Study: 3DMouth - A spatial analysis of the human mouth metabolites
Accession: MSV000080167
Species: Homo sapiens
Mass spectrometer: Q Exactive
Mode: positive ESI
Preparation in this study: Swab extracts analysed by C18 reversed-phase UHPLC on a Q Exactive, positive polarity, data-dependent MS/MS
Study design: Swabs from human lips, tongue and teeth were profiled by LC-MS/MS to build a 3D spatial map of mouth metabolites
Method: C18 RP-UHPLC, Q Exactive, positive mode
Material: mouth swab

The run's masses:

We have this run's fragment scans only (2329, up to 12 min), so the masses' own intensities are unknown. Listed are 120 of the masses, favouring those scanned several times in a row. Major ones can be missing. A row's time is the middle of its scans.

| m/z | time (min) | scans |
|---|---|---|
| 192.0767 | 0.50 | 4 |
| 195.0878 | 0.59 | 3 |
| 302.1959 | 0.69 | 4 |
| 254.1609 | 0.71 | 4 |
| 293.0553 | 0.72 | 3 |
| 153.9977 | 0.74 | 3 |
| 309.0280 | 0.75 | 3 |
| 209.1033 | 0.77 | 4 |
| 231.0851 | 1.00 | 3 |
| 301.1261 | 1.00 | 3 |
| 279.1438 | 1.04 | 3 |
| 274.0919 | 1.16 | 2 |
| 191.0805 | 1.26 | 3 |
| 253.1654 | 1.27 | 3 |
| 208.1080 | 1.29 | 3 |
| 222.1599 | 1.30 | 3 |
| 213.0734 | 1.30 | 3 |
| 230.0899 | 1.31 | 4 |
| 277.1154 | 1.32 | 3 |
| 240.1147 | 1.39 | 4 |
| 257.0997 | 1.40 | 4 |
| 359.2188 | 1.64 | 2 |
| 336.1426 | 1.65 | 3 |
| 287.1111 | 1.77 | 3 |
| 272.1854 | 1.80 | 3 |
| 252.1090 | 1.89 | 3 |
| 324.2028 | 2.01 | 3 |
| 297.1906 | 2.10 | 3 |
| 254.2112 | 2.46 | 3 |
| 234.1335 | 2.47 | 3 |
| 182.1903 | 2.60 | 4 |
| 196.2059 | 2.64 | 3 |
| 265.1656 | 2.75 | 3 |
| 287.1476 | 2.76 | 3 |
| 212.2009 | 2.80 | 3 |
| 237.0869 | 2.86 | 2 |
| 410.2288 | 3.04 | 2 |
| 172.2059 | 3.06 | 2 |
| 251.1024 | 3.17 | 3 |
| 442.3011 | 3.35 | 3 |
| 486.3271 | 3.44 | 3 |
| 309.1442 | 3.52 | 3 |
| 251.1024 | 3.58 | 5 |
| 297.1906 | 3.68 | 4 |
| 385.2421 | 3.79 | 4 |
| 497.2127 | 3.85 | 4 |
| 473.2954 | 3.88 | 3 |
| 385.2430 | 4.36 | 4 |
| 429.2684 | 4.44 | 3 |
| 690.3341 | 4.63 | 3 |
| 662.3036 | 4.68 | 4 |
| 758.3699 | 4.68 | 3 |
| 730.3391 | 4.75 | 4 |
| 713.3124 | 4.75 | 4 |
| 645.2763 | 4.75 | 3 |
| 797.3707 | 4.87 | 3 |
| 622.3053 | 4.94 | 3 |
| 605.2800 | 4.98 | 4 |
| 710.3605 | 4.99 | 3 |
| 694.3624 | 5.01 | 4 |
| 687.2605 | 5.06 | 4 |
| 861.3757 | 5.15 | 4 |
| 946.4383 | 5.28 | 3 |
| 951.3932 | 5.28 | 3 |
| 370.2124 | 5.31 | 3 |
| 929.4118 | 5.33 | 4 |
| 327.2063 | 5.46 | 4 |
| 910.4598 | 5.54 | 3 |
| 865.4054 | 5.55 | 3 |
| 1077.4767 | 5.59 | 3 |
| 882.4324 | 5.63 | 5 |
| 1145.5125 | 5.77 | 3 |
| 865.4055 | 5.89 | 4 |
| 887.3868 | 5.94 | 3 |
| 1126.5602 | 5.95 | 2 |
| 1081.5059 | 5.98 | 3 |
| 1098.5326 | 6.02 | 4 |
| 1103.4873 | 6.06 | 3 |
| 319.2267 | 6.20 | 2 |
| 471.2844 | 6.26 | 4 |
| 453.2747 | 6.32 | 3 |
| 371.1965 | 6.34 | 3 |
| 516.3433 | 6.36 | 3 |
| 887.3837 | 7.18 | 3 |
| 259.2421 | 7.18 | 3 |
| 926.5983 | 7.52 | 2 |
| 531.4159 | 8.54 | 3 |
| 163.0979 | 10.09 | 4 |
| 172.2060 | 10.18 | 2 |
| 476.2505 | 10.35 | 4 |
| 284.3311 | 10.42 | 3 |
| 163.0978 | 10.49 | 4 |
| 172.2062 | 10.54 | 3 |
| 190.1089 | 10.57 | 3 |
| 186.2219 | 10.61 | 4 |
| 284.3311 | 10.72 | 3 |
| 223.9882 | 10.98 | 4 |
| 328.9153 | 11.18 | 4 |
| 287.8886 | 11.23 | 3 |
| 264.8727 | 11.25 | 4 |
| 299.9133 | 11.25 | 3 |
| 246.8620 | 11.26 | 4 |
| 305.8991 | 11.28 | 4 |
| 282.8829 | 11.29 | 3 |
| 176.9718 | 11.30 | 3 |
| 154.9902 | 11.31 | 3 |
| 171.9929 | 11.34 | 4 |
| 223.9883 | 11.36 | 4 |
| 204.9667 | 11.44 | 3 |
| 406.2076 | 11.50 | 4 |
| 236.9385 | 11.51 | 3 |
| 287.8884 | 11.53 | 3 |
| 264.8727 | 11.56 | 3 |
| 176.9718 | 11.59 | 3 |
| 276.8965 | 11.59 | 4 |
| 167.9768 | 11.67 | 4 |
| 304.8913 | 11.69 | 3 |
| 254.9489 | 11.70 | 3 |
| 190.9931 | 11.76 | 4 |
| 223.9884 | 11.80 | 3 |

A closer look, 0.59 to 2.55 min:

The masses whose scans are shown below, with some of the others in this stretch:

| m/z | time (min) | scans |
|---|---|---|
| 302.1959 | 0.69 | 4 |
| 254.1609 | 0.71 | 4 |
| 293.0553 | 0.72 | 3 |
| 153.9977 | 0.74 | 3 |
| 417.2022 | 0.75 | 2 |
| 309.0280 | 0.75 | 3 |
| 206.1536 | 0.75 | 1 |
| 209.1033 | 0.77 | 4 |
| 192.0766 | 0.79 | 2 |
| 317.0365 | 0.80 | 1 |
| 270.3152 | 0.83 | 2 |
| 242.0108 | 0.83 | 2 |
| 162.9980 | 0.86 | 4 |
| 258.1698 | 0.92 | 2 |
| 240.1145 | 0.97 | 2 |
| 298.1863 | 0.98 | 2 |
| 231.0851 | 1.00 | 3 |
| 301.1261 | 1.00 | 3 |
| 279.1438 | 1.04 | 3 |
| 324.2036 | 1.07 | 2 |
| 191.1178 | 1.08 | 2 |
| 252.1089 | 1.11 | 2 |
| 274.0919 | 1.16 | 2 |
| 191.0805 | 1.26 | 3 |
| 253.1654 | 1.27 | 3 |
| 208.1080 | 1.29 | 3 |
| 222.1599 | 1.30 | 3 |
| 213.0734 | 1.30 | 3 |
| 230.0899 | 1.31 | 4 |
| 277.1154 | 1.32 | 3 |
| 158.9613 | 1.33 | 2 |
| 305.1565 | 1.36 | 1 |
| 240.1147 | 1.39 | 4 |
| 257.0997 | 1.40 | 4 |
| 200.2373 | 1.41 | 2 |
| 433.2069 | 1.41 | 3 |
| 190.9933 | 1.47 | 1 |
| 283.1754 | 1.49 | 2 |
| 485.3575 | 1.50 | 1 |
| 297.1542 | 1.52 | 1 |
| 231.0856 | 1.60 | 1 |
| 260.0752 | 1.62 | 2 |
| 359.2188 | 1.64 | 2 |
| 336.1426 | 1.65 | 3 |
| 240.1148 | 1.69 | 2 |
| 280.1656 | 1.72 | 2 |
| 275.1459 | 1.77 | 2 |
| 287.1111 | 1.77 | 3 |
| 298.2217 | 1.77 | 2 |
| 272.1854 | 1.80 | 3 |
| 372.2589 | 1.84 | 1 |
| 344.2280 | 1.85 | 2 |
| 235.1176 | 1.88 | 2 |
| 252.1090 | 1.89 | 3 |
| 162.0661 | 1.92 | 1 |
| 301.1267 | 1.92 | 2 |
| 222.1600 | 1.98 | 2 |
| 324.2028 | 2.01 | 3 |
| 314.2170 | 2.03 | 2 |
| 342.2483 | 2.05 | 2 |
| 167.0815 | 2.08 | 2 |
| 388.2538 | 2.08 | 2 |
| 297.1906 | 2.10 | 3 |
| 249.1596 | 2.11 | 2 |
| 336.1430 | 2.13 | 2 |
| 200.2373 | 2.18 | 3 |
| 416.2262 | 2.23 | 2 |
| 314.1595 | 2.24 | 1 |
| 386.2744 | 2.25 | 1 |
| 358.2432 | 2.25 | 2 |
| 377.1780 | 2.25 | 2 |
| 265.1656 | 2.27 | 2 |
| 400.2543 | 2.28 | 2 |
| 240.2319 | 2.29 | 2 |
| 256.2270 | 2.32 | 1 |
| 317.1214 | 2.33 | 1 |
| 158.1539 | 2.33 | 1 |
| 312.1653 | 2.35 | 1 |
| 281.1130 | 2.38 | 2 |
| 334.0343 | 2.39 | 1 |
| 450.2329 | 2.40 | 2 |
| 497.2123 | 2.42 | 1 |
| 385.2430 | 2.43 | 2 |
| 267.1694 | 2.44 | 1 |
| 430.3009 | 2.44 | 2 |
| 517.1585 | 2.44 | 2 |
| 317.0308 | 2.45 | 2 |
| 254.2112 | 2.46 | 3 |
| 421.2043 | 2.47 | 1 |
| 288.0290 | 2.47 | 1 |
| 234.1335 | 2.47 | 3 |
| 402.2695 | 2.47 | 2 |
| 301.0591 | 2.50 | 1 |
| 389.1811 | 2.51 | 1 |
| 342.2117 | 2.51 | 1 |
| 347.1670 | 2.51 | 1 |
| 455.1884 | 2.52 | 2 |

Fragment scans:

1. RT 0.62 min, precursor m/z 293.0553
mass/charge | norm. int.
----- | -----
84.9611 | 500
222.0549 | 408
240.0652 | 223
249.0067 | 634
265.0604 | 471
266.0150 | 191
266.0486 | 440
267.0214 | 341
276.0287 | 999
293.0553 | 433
Probably not a sample metabolite as such: iron adduct ion, FeC10H18N2O3Na+.

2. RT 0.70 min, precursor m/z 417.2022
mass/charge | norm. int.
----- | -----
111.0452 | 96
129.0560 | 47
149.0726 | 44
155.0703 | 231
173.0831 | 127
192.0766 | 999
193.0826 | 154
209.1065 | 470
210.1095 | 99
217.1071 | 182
Best ion formula, uncertain: C18H25N8O4+. This ion alone may not settle the call.
Fragment ions:
111.0452 C6H7O2+
129.0560 C6H9O3+
149.0726 C8H9N2O+
192.0766 C9H10N3O2+
209.1065 C14H13N2+

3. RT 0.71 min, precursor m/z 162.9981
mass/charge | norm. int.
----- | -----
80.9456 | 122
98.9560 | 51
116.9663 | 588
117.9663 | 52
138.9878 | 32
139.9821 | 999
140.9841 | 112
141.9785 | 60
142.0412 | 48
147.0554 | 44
Likely inorganic or metal-containing ion.

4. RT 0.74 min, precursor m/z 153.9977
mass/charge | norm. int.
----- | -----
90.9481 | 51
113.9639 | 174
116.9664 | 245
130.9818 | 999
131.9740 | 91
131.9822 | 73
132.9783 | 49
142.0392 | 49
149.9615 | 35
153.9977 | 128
Likely inorganic or metal-containing ion.

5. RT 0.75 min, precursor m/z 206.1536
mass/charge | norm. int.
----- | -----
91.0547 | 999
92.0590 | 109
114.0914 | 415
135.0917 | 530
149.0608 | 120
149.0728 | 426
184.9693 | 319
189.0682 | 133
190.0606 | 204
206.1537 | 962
Best ion formula, uncertain: C13H20NO+.

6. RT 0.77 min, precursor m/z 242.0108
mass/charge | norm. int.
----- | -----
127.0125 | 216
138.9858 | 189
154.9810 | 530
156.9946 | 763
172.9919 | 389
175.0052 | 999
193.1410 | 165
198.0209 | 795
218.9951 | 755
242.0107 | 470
Probably not a sample metabolite as such: iron adduct ion, FeC8H12NO4+.

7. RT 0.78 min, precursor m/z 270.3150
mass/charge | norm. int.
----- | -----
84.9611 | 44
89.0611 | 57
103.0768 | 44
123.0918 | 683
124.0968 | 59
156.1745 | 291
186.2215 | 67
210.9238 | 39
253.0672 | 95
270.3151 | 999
Best ion formula, uncertain: C18H40N+. This scan alone may not settle the call.

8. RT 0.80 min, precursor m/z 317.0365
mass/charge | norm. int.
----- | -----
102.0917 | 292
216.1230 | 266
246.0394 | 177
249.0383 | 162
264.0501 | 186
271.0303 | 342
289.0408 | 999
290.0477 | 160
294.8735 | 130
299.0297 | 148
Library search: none. No formula scored well. Neutral losses: CO to 289.0408, CH2O2 to 271.0303.

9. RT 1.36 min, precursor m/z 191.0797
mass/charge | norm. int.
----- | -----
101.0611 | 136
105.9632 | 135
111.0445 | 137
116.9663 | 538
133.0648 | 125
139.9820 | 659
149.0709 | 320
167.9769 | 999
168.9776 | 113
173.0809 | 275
Likely inorganic or metal-containing ion. This scan alone may not settle the call.

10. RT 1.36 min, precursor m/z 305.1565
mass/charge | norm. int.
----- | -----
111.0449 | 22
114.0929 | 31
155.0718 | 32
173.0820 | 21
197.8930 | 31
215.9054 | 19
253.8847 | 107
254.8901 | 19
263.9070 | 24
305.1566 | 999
The ion is C12H26NaO7+. This ion alone may not settle the call.

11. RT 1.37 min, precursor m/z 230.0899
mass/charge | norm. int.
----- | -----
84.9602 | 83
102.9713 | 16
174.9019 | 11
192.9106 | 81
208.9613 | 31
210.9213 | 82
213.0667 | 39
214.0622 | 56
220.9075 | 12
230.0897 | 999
The ion is C10H13N3NaO2+. This ion alone may not settle the call.

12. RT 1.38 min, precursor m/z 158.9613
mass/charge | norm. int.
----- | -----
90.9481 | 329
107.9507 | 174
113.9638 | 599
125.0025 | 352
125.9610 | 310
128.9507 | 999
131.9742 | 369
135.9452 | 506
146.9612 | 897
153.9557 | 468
Likely salt cluster ion.

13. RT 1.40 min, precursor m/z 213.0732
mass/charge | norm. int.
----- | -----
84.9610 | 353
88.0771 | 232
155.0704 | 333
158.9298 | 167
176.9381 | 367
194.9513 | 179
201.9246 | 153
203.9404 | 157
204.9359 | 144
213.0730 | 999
Best ion formula, uncertain: C8H14NaO5+. This scan alone may not settle the call.

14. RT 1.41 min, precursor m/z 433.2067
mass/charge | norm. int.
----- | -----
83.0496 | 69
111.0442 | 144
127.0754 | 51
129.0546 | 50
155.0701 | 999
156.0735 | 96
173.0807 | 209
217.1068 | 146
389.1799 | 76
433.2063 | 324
[M+H]+ of C20H32O10; best candidate, uncertain: 1,4,7,14,17,20-hexaoxacyclohexacosane-8,13,21,26-tetrone, O=C1CCCCC(=O)OCCOCCOC(=O)CCCCC(=O)OCCOCCO1. Class: Carboxylic acids and derivatives.
Fragment ions:
83.0496 C5H7O+
111.0442 C6H7O2+
127.0754 C7H11O2+
129.0546 C6H9O3+
173.0807 C8H13O4+
217.1068 C10H17O5+
389.1799 C18H29O9+
433.2063 precursor
Possible structures for C20H32O10 [M+H]+ (probability):
1,4,7,14,17,20-hexaoxacyclohexacosane-8,13,21,26-tetrone, O=C1CCCCC(=O)OCCOCCOC(=O)CCCCC(=O)OCCOCCO1, p=0.67
none of these, p=0.33

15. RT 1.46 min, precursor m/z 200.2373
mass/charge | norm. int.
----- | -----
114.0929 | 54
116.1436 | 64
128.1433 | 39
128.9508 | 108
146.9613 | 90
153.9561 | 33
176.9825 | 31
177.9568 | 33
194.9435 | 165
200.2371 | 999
Best ion formula, uncertain: C13H30N+. This scan alone may not settle the call.

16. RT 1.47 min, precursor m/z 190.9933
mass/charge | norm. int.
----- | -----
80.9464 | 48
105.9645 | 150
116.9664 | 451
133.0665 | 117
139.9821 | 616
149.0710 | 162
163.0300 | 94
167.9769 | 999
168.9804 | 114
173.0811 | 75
Likely inorganic or metal-containing ion.

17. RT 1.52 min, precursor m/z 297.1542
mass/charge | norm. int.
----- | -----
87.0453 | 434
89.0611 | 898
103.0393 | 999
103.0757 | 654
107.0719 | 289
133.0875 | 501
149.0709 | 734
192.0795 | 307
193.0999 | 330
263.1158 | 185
Likely formula C12H24O8 ([M+H]+, ion C12H25O8+).
Fragment ions:
87.0453 C4H7O2+
89.0611 C4H9O2+
103.0393 C4H7O3+
103.0757 C5H11O2+
107.0719 C4H11O3+
133.0875 C6H13O3+
263.1158 C11H19O7+

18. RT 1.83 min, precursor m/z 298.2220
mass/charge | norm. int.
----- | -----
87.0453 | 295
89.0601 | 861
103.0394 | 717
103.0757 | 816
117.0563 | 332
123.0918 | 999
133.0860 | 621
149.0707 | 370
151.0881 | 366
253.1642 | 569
Best ion formula, uncertain: C13H32NO6+. This scan alone may not settle the call.
Fragment ions:
87.0453 C4H7O2+
89.0601 C4H9O2+
103.0394 C4H7O3+
103.0757 C5H11O2+
117.0563 C5H9O3+
133.0860 C6H13O3+
253.1642 C11H25O6+

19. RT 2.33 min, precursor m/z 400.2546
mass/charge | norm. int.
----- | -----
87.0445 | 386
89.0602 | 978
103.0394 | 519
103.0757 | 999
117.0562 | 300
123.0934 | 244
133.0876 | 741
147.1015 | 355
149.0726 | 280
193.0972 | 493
Best ion formula, uncertain: C17H38NO9+. This scan alone may not settle the call.
Fragment ions:
87.0445 C4H7O2+
89.0602 C4H9O2+
103.0394 C4H7O3+
103.0757 C5H11O2+
117.0562 C5H9O3+
133.0876 C6H13O3+
147.1015 C7H15O3+

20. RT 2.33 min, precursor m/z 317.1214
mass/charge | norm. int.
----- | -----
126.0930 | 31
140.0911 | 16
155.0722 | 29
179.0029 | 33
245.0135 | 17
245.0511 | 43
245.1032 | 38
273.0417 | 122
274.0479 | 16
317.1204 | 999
Best ion formula, uncertain: C12H22NaO8+.

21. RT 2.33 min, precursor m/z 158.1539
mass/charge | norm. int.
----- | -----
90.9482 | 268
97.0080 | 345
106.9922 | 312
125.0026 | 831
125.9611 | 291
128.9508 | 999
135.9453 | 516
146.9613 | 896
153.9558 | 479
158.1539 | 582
Likely formula C9H19NO ([M+H]+, ion C9H20NO+). Some main peaks are unassigned, so the spectrum may be mixed.

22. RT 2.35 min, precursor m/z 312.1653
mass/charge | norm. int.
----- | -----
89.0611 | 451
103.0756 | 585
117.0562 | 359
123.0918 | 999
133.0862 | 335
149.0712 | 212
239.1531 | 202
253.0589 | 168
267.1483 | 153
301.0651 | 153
Best ion formula, uncertain: C12H26NO8+. This ion alone may not settle the call. Some main peaks are unassigned, so the spectrum may be mixed.

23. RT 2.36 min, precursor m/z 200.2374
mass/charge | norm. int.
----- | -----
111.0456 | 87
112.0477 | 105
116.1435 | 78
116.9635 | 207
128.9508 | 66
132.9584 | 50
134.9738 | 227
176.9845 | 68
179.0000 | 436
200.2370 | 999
Best ion formula, uncertain: C13H30N+.

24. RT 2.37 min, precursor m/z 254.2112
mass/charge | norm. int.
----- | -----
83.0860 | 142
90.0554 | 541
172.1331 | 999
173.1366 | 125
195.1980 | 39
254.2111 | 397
Best ion formula, uncertain: C15H28NO2+.
Fragment ions:
83.0860 C6H11+
90.0554 C3H8NO2+
172.1331 C9H18NO2+
254.2111 precursor

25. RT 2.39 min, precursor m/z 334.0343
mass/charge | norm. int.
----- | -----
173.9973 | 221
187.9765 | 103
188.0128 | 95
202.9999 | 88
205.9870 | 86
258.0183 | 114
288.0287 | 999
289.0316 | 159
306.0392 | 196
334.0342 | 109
Probably not a sample metabolite as such: iron adduct ion, FeC11H18O8+.

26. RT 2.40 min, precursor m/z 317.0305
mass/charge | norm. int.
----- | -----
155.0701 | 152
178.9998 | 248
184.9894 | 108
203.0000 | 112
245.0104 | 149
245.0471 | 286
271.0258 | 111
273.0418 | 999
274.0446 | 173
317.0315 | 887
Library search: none. Formula candidates: C12H13O8S+ 0.27. Neutral losses: CO2 to 273.0418, CH2O2 to 271.0258, C5H8O4 to 184.9894.

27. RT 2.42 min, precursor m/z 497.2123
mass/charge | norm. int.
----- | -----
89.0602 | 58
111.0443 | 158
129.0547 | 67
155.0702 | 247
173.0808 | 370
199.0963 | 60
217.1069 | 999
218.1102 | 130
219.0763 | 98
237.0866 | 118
Probably not a sample metabolite as such: magnesium adduct ion, MgC17H37N4O9S+. This scan alone may not settle the call.

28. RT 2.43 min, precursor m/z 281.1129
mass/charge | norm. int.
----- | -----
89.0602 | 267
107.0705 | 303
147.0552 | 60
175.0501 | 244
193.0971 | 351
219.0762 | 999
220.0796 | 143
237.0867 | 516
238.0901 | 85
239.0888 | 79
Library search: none. Formula candidates: C13H17N2O5+ 0.39. Fragments with one fitting formula: 107.0705 C4H11O3+, 89.0602 C4H9O2+.

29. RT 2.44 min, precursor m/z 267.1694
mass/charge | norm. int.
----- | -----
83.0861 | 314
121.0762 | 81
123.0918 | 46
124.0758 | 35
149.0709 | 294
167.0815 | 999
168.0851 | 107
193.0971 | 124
Best ion formula, uncertain: C14H23N2O3+.
Fragment ions:
83.0861 C6H11+
121.0762 C7H9N2+
123.0918 C7H11N2+
149.0709 C8H9N2O+
167.0815 C8H11N2O2+
193.0971 C10H13N2O2+

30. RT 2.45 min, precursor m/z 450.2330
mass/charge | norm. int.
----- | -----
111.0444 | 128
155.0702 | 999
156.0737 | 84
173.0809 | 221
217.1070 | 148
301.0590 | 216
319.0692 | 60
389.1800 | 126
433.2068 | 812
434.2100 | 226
Likely 1,4,7,14,17,20-hexaoxacyclohexacosane-8,13,21,26-tetrone, O=C1CCCCC(=O)OCCOCCOC(=O)CCCCC(=O)OCCOCCO1 (C20H32O10, [M+NH4]+). Class: Carboxylic acids and derivatives.
Fragment ions:
111.0444 C6H7O2+
173.0809 C8H13O4+
217.1070 C10H17O5+
389.1800 C18H29O9+
433.2068 C20H33O10+
Possible structures for C20H32O10 [M+NH4]+ (probability):
1,4,7,14,17,20-hexaoxacyclohexacosane-8,13,21,26-tetrone, O=C1CCCCC(=O)OCCOCCOC(=O)CCCCC(=O)OCCOCCO1, p=0.73
none of these, p=0.27

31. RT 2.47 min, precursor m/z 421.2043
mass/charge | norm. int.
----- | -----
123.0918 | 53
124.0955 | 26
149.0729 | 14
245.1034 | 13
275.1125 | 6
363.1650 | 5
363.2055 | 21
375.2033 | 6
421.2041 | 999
The ion is C17H34NaO10+. This ion alone may not settle the call.

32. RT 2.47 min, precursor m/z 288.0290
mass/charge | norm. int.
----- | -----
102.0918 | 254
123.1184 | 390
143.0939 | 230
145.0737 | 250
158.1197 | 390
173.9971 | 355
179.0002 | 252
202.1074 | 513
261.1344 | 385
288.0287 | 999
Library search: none. No formula scored well.

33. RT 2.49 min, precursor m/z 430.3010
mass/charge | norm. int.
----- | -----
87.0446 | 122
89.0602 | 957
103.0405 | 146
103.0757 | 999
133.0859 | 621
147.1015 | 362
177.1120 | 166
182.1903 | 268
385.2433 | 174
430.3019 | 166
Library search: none. No formula scored well. Neutral losses: C2H7N to 385.2433. Fragments with one fitting formula: 89.0602 C4H9O2+, 87.0446 C4H7O2+.

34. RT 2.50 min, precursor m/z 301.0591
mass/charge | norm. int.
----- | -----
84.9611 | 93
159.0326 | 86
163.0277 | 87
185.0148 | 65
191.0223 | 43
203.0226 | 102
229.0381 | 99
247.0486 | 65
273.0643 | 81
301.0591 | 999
Likely metal adduct ion.

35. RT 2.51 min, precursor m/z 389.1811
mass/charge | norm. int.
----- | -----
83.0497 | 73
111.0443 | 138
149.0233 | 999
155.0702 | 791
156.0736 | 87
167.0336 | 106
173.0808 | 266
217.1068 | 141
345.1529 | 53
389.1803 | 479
[M+H]+ of C18H28O9; best candidate, uncertain: 1,4,7,14,17-pentaoxacyclotricosane-8,13,18,23-tetrone, O=C1CCCCC(=O)OCCOC(=O)CCCCC(=O)OCCOCCO1.
Fragment ions:
83.0497 C5H7O+
111.0443 C6H7O2+
149.0233 C8H5O3+
167.0336 C8H7O4+
173.0808 C8H13O4+
217.1068 C10H17O5+
345.1529 C16H25O8+
389.1803 precursor
Possible structures for C18H28O9 [M+H]+ (probability):
1,4,7,14,17-pentaoxacyclotricosane-8,13,18,23-tetrone, O=C1CCCCC(=O)OCCOC(=O)CCCCC(=O)OCCOCCO1, p=0.65
none of these, p=0.35

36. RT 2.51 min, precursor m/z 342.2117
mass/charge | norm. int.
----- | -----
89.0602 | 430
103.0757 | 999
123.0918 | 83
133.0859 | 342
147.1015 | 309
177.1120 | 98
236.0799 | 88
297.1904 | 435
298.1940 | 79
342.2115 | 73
Tentatively COCCOCCOCCOCCOCCOCCOC=O or a related isomer (C14H28O8, [M+NH4]+).
Fragment ions:
89.0602 C4H9O2+
103.0757 C5H11O2+
133.0859 C6H13O3+
147.1015 C7H15O3+
177.1120 C8H17O4+
297.1904 C13H29O7+
342.2115 precursor
Possible structures for C14H28O8 [M+NH4]+ (probability):
COCCOCCOCCOCCOCCOCCOC=O, p=0.33
none of these, p=0.67

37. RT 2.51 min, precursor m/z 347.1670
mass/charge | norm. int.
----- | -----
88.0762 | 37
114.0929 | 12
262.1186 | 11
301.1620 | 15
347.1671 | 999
Elutes with scan 36, and the two masses fit one molecule, C14H28O8, as [M+NH4]+ there and [M+Na]+ here. The ion is then C14H28NaO8+.

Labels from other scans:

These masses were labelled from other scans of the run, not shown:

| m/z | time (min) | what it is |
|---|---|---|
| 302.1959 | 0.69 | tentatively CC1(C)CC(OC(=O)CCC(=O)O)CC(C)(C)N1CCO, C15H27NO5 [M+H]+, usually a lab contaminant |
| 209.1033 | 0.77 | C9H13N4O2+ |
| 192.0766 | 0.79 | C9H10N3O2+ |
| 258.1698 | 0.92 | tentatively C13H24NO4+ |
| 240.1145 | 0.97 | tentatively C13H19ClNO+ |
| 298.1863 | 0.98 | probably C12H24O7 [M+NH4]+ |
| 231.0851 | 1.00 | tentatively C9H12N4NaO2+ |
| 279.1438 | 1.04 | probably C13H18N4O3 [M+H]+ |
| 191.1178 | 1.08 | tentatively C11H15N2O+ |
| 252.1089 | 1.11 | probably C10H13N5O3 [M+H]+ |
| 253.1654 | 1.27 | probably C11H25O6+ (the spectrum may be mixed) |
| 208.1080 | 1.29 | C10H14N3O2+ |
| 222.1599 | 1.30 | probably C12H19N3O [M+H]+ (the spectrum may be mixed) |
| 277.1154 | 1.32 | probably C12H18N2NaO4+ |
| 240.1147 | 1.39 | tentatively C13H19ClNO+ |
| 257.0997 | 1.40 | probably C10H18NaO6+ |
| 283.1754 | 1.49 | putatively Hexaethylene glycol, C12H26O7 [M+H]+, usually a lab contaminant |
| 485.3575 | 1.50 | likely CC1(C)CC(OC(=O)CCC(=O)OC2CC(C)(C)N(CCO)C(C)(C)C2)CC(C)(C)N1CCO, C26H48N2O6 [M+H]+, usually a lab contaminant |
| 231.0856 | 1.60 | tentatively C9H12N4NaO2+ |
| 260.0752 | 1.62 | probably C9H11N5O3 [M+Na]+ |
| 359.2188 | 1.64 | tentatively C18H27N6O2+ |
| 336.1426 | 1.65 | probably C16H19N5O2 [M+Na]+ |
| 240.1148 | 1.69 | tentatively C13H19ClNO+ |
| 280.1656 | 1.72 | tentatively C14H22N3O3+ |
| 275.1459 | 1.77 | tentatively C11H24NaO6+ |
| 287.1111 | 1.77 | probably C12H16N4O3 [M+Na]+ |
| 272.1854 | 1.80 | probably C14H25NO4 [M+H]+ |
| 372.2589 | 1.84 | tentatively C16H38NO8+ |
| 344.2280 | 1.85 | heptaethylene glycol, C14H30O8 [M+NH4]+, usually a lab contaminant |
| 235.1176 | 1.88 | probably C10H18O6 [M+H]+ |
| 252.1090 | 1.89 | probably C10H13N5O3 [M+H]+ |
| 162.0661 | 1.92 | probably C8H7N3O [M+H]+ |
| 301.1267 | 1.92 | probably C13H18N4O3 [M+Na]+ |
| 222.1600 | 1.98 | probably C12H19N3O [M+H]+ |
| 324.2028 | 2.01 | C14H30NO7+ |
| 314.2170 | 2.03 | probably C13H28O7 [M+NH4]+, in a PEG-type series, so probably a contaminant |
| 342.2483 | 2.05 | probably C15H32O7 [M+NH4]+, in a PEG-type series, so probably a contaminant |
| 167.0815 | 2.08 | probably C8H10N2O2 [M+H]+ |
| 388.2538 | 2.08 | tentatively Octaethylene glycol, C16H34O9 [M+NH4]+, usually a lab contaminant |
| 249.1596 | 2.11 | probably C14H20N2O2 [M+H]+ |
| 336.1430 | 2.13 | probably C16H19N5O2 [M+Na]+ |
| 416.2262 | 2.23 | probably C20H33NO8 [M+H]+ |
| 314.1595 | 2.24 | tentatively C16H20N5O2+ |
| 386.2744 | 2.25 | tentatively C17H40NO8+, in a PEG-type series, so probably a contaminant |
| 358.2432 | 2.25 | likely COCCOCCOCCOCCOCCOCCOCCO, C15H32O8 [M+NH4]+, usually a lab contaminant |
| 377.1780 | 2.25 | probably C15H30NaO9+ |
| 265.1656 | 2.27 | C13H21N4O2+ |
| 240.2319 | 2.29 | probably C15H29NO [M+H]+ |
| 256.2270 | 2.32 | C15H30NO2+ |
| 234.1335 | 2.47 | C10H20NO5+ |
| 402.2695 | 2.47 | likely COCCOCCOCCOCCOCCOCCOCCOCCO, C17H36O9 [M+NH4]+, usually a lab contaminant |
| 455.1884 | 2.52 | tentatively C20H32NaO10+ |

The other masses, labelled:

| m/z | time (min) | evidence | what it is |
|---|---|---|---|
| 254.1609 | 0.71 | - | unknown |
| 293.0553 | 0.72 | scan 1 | probably an iron adduct ion |
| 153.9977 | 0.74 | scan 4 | probably an inorganic or metal-containing ion |
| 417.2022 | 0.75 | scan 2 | tentatively C18H25N8O4+ |
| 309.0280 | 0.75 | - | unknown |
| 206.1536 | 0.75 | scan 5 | tentatively C13H20NO+ |
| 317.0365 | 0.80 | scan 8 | unknown |
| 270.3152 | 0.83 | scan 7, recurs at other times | tentatively C18H40N+ (perhaps background, or a peak's tail) |
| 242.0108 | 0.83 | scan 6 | probably an iron adduct ion |
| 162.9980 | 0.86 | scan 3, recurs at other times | probably an inorganic or metal-containing ion (perhaps background, or a peak's tail) |
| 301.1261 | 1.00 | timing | probably [M+Na]+ of the molecule that gives 279.1438 (C13H18N4O3) |
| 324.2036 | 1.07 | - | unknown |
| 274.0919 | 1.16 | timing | probably [M+Na]+ of the molecule that gives 252.1089 (C10H13N5O3) |
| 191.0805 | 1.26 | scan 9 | probably an inorganic or metal-containing ion |
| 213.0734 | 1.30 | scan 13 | tentatively C8H14NaO5+ |
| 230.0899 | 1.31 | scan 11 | probably C10H13N3NaO2+ |
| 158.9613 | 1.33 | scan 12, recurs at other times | probably a salt cluster ion (perhaps background, or a peak's tail) |
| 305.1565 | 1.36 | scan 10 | probably C12H26NaO7+ |
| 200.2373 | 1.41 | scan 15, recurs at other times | tentatively C13H30N+ (perhaps background, or a peak's tail) |
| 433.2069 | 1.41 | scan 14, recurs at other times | tentatively 1,4,7,14,17,20-hexaoxacyclohexacosane-8,13,21,26-tetrone, C20H32O10 [M+H]+, usually a lab contaminant (perhaps background, or a peak's tail) |
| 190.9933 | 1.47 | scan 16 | probably an inorganic or metal-containing ion |
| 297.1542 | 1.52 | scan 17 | probably C12H24O8 [M+H]+ |
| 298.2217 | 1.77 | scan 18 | tentatively C13H32NO6+, in a PEG-type series, so probably a contaminant |
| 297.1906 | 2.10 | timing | probably [M+H]+ of the molecule that gives 314.2170 (C13H28O7), in a PEG-type series, so probably a contaminant |
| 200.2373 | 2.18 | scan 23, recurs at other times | tentatively C13H30N+ (perhaps background, or a peak's tail) |
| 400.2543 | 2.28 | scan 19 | tentatively C17H38NO9+ |
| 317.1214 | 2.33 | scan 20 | tentatively C12H22NaO8+ |
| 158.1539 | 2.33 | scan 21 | probably C9H19NO [M+H]+ (the spectrum may be mixed) |
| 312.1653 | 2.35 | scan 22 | tentatively C12H26NO8+ (the spectrum may be mixed) |
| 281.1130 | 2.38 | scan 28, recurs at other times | unknown (perhaps background, or a peak's tail) |
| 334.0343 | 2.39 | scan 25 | probably an iron adduct ion |
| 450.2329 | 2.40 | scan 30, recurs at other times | likely 1,4,7,14,17,20-hexaoxacyclohexacosane-8,13,21,26-tetrone, C20H32O10 [M+NH4]+, usually a lab contaminant (perhaps background, or a peak's tail) |
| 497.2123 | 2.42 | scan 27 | probably a magnesium adduct ion |
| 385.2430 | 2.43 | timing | probably [M+H]+ of the molecule that gives 402.2695 (likely COCCOCCOCCOCCOCCOCCOCCOCCO), usually a lab contaminant |
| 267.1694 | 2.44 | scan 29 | tentatively C14H23N2O3+ |
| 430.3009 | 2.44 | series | probably a PEG-type polymer or detergent, one of a series with steps of C2H4O |
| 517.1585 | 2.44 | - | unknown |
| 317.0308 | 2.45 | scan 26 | unknown |
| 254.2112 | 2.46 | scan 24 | tentatively C15H28NO2+ |
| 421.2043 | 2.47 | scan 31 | probably C17H34NaO10+ |
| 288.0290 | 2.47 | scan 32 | unknown |
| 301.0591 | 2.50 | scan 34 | probably a metal adduct ion |
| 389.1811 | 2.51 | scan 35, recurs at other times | tentatively 1,4,7,14,17-pentaoxacyclotricosane-8,13,18,23-tetrone, C18H28O9 [M+H]+, usually a lab contaminant (perhaps background, or a peak's tail) |
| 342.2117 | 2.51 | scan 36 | tentatively COCCOCCOCCOCCOCCOCCOC=O or an isomer, C14H28O8 [M+NH4]+, usually a lab contaminant |
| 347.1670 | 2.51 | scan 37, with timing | probably [M+Na]+ of the molecule that gives 342.2117 (tentatively COCCOCCOCCOCCOCCOCCOC=O or an isomer), usually a lab contaminant |

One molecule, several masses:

- At 1.04 min, 2 masses probably come from one molecule, C13H18N4O3: 279.1438 [M+H]+ and 301.1261 [M+Na]+.
- At 1.11 min, 2 masses probably come from one molecule, C10H13N5O3: 252.1089 [M+H]+ and 274.0919 [M+Na]+.
- At 2.03 min, 2 masses probably come from one molecule, C13H28O7, in a PEG-type series, so probably a contaminant: 314.2170 [M+NH4]+ and 297.1906 [M+H]+.
- At 2.47 min, 2 masses probably come from one molecule, likely COCCOCCOCCOCCOCCOCCOCCOCCO (C17H36O9), usually a lab contaminant: 402.2695 [M+NH4]+ and 385.2430 [M+H]+.
- At 2.51 min, 2 masses probably come from one molecule, tentatively COCCOCCOCCOCCOCCOCCOC=O or an isomer (C14H28O8), usually a lab contaminant: 342.2117 [M+NH4]+ and 347.1670 [M+Na]+.